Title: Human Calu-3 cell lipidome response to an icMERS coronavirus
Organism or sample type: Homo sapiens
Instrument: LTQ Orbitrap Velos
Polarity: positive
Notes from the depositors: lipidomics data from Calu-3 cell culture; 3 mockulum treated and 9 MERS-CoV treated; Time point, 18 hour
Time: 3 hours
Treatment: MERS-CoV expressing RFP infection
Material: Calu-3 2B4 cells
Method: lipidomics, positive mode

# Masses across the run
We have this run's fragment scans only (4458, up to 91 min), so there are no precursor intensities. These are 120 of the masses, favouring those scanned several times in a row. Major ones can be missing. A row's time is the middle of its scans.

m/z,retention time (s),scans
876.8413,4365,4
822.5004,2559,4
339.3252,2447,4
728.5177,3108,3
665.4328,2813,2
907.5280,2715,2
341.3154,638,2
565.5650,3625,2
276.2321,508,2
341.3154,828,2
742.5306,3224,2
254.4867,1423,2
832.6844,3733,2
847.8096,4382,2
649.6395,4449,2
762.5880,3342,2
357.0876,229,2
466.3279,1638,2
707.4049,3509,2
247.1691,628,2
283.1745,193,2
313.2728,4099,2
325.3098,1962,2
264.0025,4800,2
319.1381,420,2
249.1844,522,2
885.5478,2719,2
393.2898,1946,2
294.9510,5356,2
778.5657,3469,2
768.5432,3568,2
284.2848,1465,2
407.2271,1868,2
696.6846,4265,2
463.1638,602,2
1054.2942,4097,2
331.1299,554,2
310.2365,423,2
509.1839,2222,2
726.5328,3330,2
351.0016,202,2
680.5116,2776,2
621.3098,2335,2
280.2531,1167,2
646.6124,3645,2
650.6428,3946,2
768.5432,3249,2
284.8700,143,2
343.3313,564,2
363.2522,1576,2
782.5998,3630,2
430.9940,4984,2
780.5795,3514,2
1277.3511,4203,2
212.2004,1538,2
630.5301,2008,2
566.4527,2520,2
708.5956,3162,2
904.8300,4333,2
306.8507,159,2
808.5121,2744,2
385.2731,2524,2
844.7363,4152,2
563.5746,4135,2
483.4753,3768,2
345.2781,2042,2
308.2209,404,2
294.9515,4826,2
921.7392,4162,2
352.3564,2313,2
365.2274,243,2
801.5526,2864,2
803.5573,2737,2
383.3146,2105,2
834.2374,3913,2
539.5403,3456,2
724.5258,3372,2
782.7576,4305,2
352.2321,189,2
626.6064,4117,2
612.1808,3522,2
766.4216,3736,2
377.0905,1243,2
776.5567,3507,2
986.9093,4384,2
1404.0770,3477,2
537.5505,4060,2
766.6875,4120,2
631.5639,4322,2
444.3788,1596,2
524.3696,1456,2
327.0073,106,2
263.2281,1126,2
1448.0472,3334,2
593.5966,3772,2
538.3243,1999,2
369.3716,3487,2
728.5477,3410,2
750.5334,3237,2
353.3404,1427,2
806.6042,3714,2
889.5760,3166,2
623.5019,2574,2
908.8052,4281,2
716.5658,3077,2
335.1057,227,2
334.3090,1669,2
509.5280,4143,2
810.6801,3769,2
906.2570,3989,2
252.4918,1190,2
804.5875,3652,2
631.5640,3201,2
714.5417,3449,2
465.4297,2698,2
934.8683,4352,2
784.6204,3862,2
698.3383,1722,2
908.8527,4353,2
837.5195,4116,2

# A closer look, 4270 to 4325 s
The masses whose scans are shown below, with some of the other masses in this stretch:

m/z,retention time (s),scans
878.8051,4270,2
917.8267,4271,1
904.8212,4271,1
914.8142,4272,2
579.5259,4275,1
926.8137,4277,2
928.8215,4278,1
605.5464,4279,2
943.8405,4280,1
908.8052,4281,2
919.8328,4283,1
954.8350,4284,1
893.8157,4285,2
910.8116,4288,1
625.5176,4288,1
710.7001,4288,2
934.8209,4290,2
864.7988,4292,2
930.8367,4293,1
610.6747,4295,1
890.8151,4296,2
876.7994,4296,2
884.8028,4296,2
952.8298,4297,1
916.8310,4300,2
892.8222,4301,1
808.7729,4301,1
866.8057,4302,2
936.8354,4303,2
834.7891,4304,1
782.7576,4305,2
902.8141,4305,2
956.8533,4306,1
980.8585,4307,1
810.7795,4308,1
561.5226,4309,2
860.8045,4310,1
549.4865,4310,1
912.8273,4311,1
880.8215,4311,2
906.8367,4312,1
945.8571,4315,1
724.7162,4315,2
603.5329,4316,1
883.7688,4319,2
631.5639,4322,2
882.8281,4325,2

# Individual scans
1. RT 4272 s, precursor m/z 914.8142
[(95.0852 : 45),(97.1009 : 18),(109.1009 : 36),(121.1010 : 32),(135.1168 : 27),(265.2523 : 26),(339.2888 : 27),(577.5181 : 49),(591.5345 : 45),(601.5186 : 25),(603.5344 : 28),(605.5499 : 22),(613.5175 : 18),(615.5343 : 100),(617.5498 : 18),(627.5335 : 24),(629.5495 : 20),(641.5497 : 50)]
[M+NH4]+ of TG 55:4, C58H104O6 (rule-based lipid annotation).
Annotated peaks:
95.0852 = C7H11+
97.1009 = C7H13+
109.1009 = C8H13+
121.1010 = C9H13+
135.1168 = C10H15+
265.2523 = C18H33O+
339.2888 = C21H39O3+
577.5181 = C37H69O4+
591.5345 = C38H71O4+
601.5186 = C39H69O4+
603.5344 = C39H71O4+
605.5499 = C39H73O4+
613.5175 = C40H69O4+
615.5343 = C40H71O4+
617.5498 = C40H73O4+
627.5335 = C41H71O4+
629.5495 = C41H73O4+
641.5497 = C42H73O4+

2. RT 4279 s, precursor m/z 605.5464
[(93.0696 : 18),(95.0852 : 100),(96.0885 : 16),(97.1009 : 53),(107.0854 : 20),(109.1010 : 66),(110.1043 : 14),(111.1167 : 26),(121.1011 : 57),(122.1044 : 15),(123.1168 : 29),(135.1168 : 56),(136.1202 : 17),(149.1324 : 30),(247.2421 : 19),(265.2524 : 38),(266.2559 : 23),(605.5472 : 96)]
The ion is C39H73O4+.
Annotated peaks:
93.0696 = C7H9+
95.0852 = C7H11+
97.1009 = C7H13+
107.0854 = C8H11+
109.1010 = C8H13+
111.1167 = C8H15+
121.1011 = C9H13+
123.1168 = C9H15+
135.1168 = C10H15+
149.1324 = C11H17+
247.2421 = C18H31+
265.2524 = C18H33O+
605.5472 = C39H73O4+ precursor

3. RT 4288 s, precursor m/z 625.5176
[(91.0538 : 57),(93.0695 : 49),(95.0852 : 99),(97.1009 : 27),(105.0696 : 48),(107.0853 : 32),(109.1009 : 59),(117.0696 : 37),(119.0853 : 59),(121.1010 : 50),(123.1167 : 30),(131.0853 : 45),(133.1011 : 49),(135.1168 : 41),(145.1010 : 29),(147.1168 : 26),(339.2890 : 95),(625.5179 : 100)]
The ion is C41H69O4+.
Annotated peaks:
91.0538 = C7H7+
93.0695 = C7H9+
95.0852 = C7H11+
97.1009 = C7H13+
105.0696 = C8H9+
107.0853 = C8H11+
109.1009 = C8H13+
117.0696 = C9H9+
119.0853 = C9H11+
121.1010 = C9H13+
123.1167 = C9H15+
131.0853 = C10H11+
133.1011 = C10H13+
135.1168 = C10H15+
145.1010 = C11H13+
147.1168 = C11H15+
339.2890 = C21H39O3+
625.5179 = C41H69O4+ precursor

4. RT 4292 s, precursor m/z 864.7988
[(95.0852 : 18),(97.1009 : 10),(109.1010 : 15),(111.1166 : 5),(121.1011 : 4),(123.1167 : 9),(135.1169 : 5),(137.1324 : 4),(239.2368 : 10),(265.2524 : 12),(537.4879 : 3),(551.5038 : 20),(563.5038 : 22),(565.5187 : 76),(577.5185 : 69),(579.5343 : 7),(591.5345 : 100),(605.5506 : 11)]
[M+NH4]+ of TG 51:1, C54H102O6 (rule-based lipid annotation).
Annotated peaks:
95.0852 = C7H11+
97.1009 = C7H13+
109.1010 = C8H13+
111.1166 = C8H15+
121.1011 = C9H13+
123.1167 = C9H15+
135.1169 = C10H15+
137.1324 = C10H17+
239.2368 = C16H31O+
265.2524 = C18H33O+
551.5038 = C35H67O4+
563.5038 = C36H67O4+
565.5187 = C36H69O4+
577.5185 = C37H69O4+
579.5343 = C37H71O4+
591.5345 = C38H71O4+
605.5506 = C39H73O4+

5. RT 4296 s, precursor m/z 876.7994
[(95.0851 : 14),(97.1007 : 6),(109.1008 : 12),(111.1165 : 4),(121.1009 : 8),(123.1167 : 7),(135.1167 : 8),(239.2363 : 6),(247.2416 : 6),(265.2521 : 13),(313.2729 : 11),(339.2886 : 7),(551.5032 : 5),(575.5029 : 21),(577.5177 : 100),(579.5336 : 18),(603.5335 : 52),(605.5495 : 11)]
Level 3: TG 52:2 | C55H102O6 | [M+NH4]+.
Annotated peaks:
95.0851 = C7H11+
97.1007 = C7H13+
109.1008 = C8H13+
111.1165 = C8H15+
121.1009 = C9H13+
123.1167 = C9H15+
135.1167 = C10H15+
239.2363 = C16H31O+
247.2416 = C18H31+
265.2521 = C18H33O+
313.2729 = C19H37O3+
339.2886 = C21H39O3+
551.5032 = C35H67O4+
575.5029 = C37H67O4+
577.5177 = C37H69O4+
579.5336 = C37H71O4+
603.5335 = C39H71O4+
605.5495 = C39H73O4+

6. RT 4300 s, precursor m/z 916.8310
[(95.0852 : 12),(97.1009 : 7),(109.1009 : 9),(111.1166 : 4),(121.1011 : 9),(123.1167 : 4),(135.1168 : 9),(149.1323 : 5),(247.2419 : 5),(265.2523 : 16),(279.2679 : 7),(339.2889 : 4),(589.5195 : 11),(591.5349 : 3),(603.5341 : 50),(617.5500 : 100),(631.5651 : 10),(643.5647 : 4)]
Lipid: TG 55:3 (C58H106O6, [M+NH4]+).
Annotated peaks:
95.0852 = C7H11+
97.1009 = C7H13+
109.1009 = C8H13+
111.1166 = C8H15+
121.1011 = C9H13+
123.1167 = C9H15+
135.1168 = C10H15+
149.1323 = C11H17+
247.2419 = C18H31+
265.2523 = C18H33O+
279.2679 = C19H35O+
589.5195 = C38H69O4+
603.5341 = C39H71O4+
617.5500 = C40H73O4+
631.5651 = C41H75O4+

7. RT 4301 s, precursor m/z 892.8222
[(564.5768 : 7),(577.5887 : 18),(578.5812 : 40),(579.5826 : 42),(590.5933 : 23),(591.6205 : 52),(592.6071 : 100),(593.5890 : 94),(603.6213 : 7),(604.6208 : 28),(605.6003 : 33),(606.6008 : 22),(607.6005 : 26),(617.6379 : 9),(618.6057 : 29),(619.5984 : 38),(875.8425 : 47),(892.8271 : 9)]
Tentative composition C56H108NO6+. What was isolated is the M+2 isotope of that ion.

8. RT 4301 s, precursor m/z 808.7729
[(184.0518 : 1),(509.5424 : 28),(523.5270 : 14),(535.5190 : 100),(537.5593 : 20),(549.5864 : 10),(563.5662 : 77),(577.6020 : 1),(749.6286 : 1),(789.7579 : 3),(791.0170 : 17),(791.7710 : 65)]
Tentative composition C51H102NO5+.

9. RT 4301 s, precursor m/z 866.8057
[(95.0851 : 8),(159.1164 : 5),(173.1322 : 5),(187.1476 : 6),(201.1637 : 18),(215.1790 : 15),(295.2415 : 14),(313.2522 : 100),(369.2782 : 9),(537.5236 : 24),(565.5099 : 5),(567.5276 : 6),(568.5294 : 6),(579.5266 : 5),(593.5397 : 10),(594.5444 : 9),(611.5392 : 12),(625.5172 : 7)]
Tentative composition C54H106NO6+.

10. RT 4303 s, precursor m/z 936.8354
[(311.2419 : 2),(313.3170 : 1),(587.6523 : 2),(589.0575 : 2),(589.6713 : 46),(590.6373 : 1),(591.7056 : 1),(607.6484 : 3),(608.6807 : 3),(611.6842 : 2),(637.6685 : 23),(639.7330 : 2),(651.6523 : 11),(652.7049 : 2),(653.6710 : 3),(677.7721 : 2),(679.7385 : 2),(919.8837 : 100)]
Tentative composition C61H110NO5+. This scan alone may not settle the call.

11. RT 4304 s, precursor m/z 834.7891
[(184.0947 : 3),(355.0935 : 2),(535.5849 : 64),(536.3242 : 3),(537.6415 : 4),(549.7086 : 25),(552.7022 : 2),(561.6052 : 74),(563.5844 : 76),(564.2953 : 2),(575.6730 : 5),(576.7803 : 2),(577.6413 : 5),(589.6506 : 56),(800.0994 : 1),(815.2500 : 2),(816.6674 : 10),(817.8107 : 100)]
Tentative composition C53H104NO5+. This scan alone may not settle the call.

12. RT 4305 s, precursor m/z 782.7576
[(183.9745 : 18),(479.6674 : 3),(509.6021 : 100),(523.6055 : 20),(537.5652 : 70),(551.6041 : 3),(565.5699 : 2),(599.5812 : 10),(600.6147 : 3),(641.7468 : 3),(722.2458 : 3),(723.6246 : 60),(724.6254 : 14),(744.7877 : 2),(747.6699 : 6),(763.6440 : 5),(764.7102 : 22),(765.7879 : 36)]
Tentative composition C49H100NO5+. This scan alone may not settle the call.

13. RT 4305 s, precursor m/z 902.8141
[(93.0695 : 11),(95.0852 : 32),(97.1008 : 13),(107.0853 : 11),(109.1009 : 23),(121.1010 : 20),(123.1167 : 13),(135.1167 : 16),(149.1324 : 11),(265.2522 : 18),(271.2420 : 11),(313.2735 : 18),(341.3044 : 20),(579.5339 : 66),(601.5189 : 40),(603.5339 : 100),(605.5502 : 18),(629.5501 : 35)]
Lipid: TG 54:3 (C57H104O6, [M+NH4]+).
Annotated peaks:
93.0695 = C7H9+
95.0852 = C7H11+
97.1008 = C7H13+
107.0853 = C8H11+
109.1009 = C8H13+
121.1010 = C9H13+
123.1167 = C9H15+
135.1167 = C10H15+
149.1324 = C11H17+
265.2522 = C18H33O+
271.2420 = C20H31+
313.2735 = C19H37O3+
341.3044 = C21H41O3+
579.5339 = C37H71O4+
601.5189 = C39H69O4+
603.5339 = C39H71O4+
605.5502 = C39H73O4+
629.5501 = C41H73O4+

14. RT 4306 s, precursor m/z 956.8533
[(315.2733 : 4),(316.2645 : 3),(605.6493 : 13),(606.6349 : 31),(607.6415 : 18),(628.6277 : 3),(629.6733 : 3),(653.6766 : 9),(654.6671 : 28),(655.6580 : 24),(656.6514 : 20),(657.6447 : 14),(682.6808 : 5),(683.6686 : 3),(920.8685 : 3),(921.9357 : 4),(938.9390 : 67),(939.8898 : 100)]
Tentative composition C61H112NO6+. What was isolated is the M+2 isotope of that ion.

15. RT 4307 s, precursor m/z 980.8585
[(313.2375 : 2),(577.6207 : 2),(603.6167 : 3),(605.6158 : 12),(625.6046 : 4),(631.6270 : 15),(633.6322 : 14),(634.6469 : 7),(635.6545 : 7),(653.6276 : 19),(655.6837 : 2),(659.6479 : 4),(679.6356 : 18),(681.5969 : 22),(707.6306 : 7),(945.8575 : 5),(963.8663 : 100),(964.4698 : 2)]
Tentative composition C63H114NO6+. This scan alone may not settle the call.

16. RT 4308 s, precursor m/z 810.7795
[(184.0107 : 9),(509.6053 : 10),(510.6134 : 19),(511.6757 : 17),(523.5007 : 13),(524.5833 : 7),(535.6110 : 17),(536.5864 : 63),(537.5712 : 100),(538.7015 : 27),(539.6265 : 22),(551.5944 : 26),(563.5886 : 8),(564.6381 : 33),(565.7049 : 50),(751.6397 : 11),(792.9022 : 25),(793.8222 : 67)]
Tentative composition C51H102NO5+. What was isolated is the M+2 isotope of that ion.

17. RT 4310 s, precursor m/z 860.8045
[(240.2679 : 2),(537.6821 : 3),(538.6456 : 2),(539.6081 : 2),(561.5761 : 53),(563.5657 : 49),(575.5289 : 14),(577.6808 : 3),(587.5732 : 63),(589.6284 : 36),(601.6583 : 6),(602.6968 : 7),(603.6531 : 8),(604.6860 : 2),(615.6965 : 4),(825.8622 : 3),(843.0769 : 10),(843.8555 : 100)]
Tentative composition C55H106NO5+.

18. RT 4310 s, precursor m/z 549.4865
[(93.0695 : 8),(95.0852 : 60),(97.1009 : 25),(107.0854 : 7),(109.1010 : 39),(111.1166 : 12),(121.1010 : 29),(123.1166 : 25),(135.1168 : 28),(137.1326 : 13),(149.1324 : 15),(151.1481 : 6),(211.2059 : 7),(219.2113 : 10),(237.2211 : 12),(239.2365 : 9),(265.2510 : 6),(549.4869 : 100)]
The ion is C35H65O4+. Likely class: Glycerolipids.
Annotated peaks:
93.0695 = C7H9+
95.0852 = C7H11+
97.1009 = C7H13+
107.0854 = C8H11+
109.1010 = C8H13+
111.1166 = C8H15+
121.1010 = C9H13+
123.1166 = C9H15+
135.1168 = C10H15+
137.1326 = C10H17+
149.1324 = C11H17+
151.1481 = C11H19+
211.2059 = C14H27O+
219.2113 = C16H27+
237.2211 = C16H29O+
239.2365 = C16H31O+
265.2510 = C18H33O+
549.4869 = C35H65O4+ precursor

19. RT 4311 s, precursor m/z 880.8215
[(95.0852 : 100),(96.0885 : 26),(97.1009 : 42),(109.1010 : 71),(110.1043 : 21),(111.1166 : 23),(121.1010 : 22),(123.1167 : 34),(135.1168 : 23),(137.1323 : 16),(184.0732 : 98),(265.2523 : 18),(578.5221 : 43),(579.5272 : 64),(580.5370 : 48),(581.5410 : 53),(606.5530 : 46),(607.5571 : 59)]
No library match. No confident formula. Fragments with one fitting formula: 137.1323 C10H17+, 135.1168 C10H15+, 123.1167 C9H15+, 121.1010 C9H13+, 111.1166 C8H15+, 109.1010 C8H13+, 97.1009 C7H13+, 95.0852 C7H11+.

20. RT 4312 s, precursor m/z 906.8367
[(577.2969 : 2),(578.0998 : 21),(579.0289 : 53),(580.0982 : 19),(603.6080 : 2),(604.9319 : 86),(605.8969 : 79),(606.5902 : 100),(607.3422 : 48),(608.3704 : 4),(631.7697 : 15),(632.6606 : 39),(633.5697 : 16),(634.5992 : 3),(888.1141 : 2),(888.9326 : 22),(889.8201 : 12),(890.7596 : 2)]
The ion is C57H110NO6+. What was isolated is the M+2 isotope of that ion.

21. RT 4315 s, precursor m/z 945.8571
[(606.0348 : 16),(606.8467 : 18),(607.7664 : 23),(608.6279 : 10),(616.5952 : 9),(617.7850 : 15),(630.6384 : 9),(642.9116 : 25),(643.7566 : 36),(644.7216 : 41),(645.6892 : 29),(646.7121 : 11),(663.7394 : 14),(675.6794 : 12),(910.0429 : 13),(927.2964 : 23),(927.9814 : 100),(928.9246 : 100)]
Tentative composition C59H113N2O6+. This ion alone may not settle the call.

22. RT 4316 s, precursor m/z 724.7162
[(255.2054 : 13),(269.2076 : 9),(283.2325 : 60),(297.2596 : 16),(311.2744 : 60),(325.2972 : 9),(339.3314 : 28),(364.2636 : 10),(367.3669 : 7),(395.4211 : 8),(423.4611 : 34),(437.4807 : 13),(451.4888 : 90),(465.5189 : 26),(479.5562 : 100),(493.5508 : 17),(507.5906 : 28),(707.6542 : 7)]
Tentative composition C46H94NO4+.

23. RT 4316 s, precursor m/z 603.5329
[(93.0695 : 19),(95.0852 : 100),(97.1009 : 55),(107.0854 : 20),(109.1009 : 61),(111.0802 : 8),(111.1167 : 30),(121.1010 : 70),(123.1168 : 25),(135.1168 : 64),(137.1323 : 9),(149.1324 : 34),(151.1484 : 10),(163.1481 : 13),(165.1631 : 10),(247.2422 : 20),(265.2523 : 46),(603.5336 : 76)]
The ion is C39H71O4+.
Annotated peaks:
93.0695 = C7H9+
95.0852 = C7H11+
97.1009 = C7H13+
107.0854 = C8H11+
109.1009 = C8H13+
111.0802 = C7H11O+
111.1167 = C8H15+
121.1010 = C9H13+
123.1168 = C9H15+
135.1168 = C10H15+
137.1323 = C10H17+
149.1324 = C11H17+
151.1484 = C11H19+
163.1481 = C12H19+
165.1631 = C12H21+
247.2422 = C18H31+
265.2523 = C18H33O+
603.5336 = C39H71O4+ precursor

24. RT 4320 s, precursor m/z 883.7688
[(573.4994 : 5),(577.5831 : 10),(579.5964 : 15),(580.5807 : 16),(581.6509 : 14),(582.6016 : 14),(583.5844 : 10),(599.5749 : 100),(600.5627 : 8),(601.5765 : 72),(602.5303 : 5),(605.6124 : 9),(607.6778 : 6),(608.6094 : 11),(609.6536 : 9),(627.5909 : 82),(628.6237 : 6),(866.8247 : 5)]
Ion C55H104NaO6+, likely [M+Na]+ of C55H104O6; structure open. This scan alone may not settle the call.
Annotated peaks:
601.5765 = C37H77O5+
609.6536 = C41H85O2+
627.5909 = C39H79O5+

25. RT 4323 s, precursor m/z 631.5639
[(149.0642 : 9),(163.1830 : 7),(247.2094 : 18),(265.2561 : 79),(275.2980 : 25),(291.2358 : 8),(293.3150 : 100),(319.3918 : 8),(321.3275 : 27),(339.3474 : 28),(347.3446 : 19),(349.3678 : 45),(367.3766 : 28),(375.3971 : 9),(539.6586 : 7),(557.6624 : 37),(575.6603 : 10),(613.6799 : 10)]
Tentative composition C41H75O4+. This scan alone may not settle the call.

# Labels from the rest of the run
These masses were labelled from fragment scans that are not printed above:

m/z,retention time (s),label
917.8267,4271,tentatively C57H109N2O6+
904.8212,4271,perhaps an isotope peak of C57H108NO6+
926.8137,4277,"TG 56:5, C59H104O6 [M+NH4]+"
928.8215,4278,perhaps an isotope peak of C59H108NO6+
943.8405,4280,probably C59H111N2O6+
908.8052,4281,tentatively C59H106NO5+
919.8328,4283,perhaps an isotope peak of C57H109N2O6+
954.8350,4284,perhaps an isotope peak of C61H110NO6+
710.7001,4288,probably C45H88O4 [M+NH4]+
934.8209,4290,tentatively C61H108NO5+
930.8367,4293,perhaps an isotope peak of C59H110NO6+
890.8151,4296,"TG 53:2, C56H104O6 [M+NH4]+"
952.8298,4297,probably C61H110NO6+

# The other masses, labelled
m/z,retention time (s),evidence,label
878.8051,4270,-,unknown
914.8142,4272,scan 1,"TG 55:4, C58H104O6 [M+NH4]+"
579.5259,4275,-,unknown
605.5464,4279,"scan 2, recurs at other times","C39H73O4+ (perhaps background, or a peak's tail)"
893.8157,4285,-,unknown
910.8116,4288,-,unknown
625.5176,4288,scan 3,C41H69O4+
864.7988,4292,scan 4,"TG 51:1, C54H102O6 [M+NH4]+"
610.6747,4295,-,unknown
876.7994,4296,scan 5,"TG 52:2, C55H102O6 [M+NH4]+"
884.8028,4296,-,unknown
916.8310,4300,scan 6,"TG 55:3, C58H106O6 [M+NH4]+"
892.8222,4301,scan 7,perhaps an isotope peak of C56H108NO6+
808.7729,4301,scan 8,tentatively C51H102NO5+
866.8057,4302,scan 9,perhaps an isotope peak of C54H106NO6+
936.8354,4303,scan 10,tentatively C61H110NO5+
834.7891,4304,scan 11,tentatively C53H104NO5+
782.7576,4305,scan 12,tentatively C49H100NO5+
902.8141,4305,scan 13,"TG 54:3, C57H104O6 [M+NH4]+"
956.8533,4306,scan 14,perhaps an isotope peak of C61H112NO6+
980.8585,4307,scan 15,tentatively C63H114NO6+
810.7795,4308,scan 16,perhaps an isotope peak of C51H102NO5+
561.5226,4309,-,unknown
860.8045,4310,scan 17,tentatively C55H106NO5+
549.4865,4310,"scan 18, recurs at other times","C35H65O4+ (perhaps background, or a peak's tail)"
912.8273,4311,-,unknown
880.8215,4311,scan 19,unknown
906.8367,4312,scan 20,perhaps an isotope peak of C57H110NO6+
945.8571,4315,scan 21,tentatively C59H113N2O6+
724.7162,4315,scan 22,tentatively C46H94NO4+
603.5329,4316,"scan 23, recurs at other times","C39H71O4+ (perhaps background, or a peak's tail)"
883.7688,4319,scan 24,probably C55H104O6 [M+Na]+
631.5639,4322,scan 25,tentatively C41H75O4+
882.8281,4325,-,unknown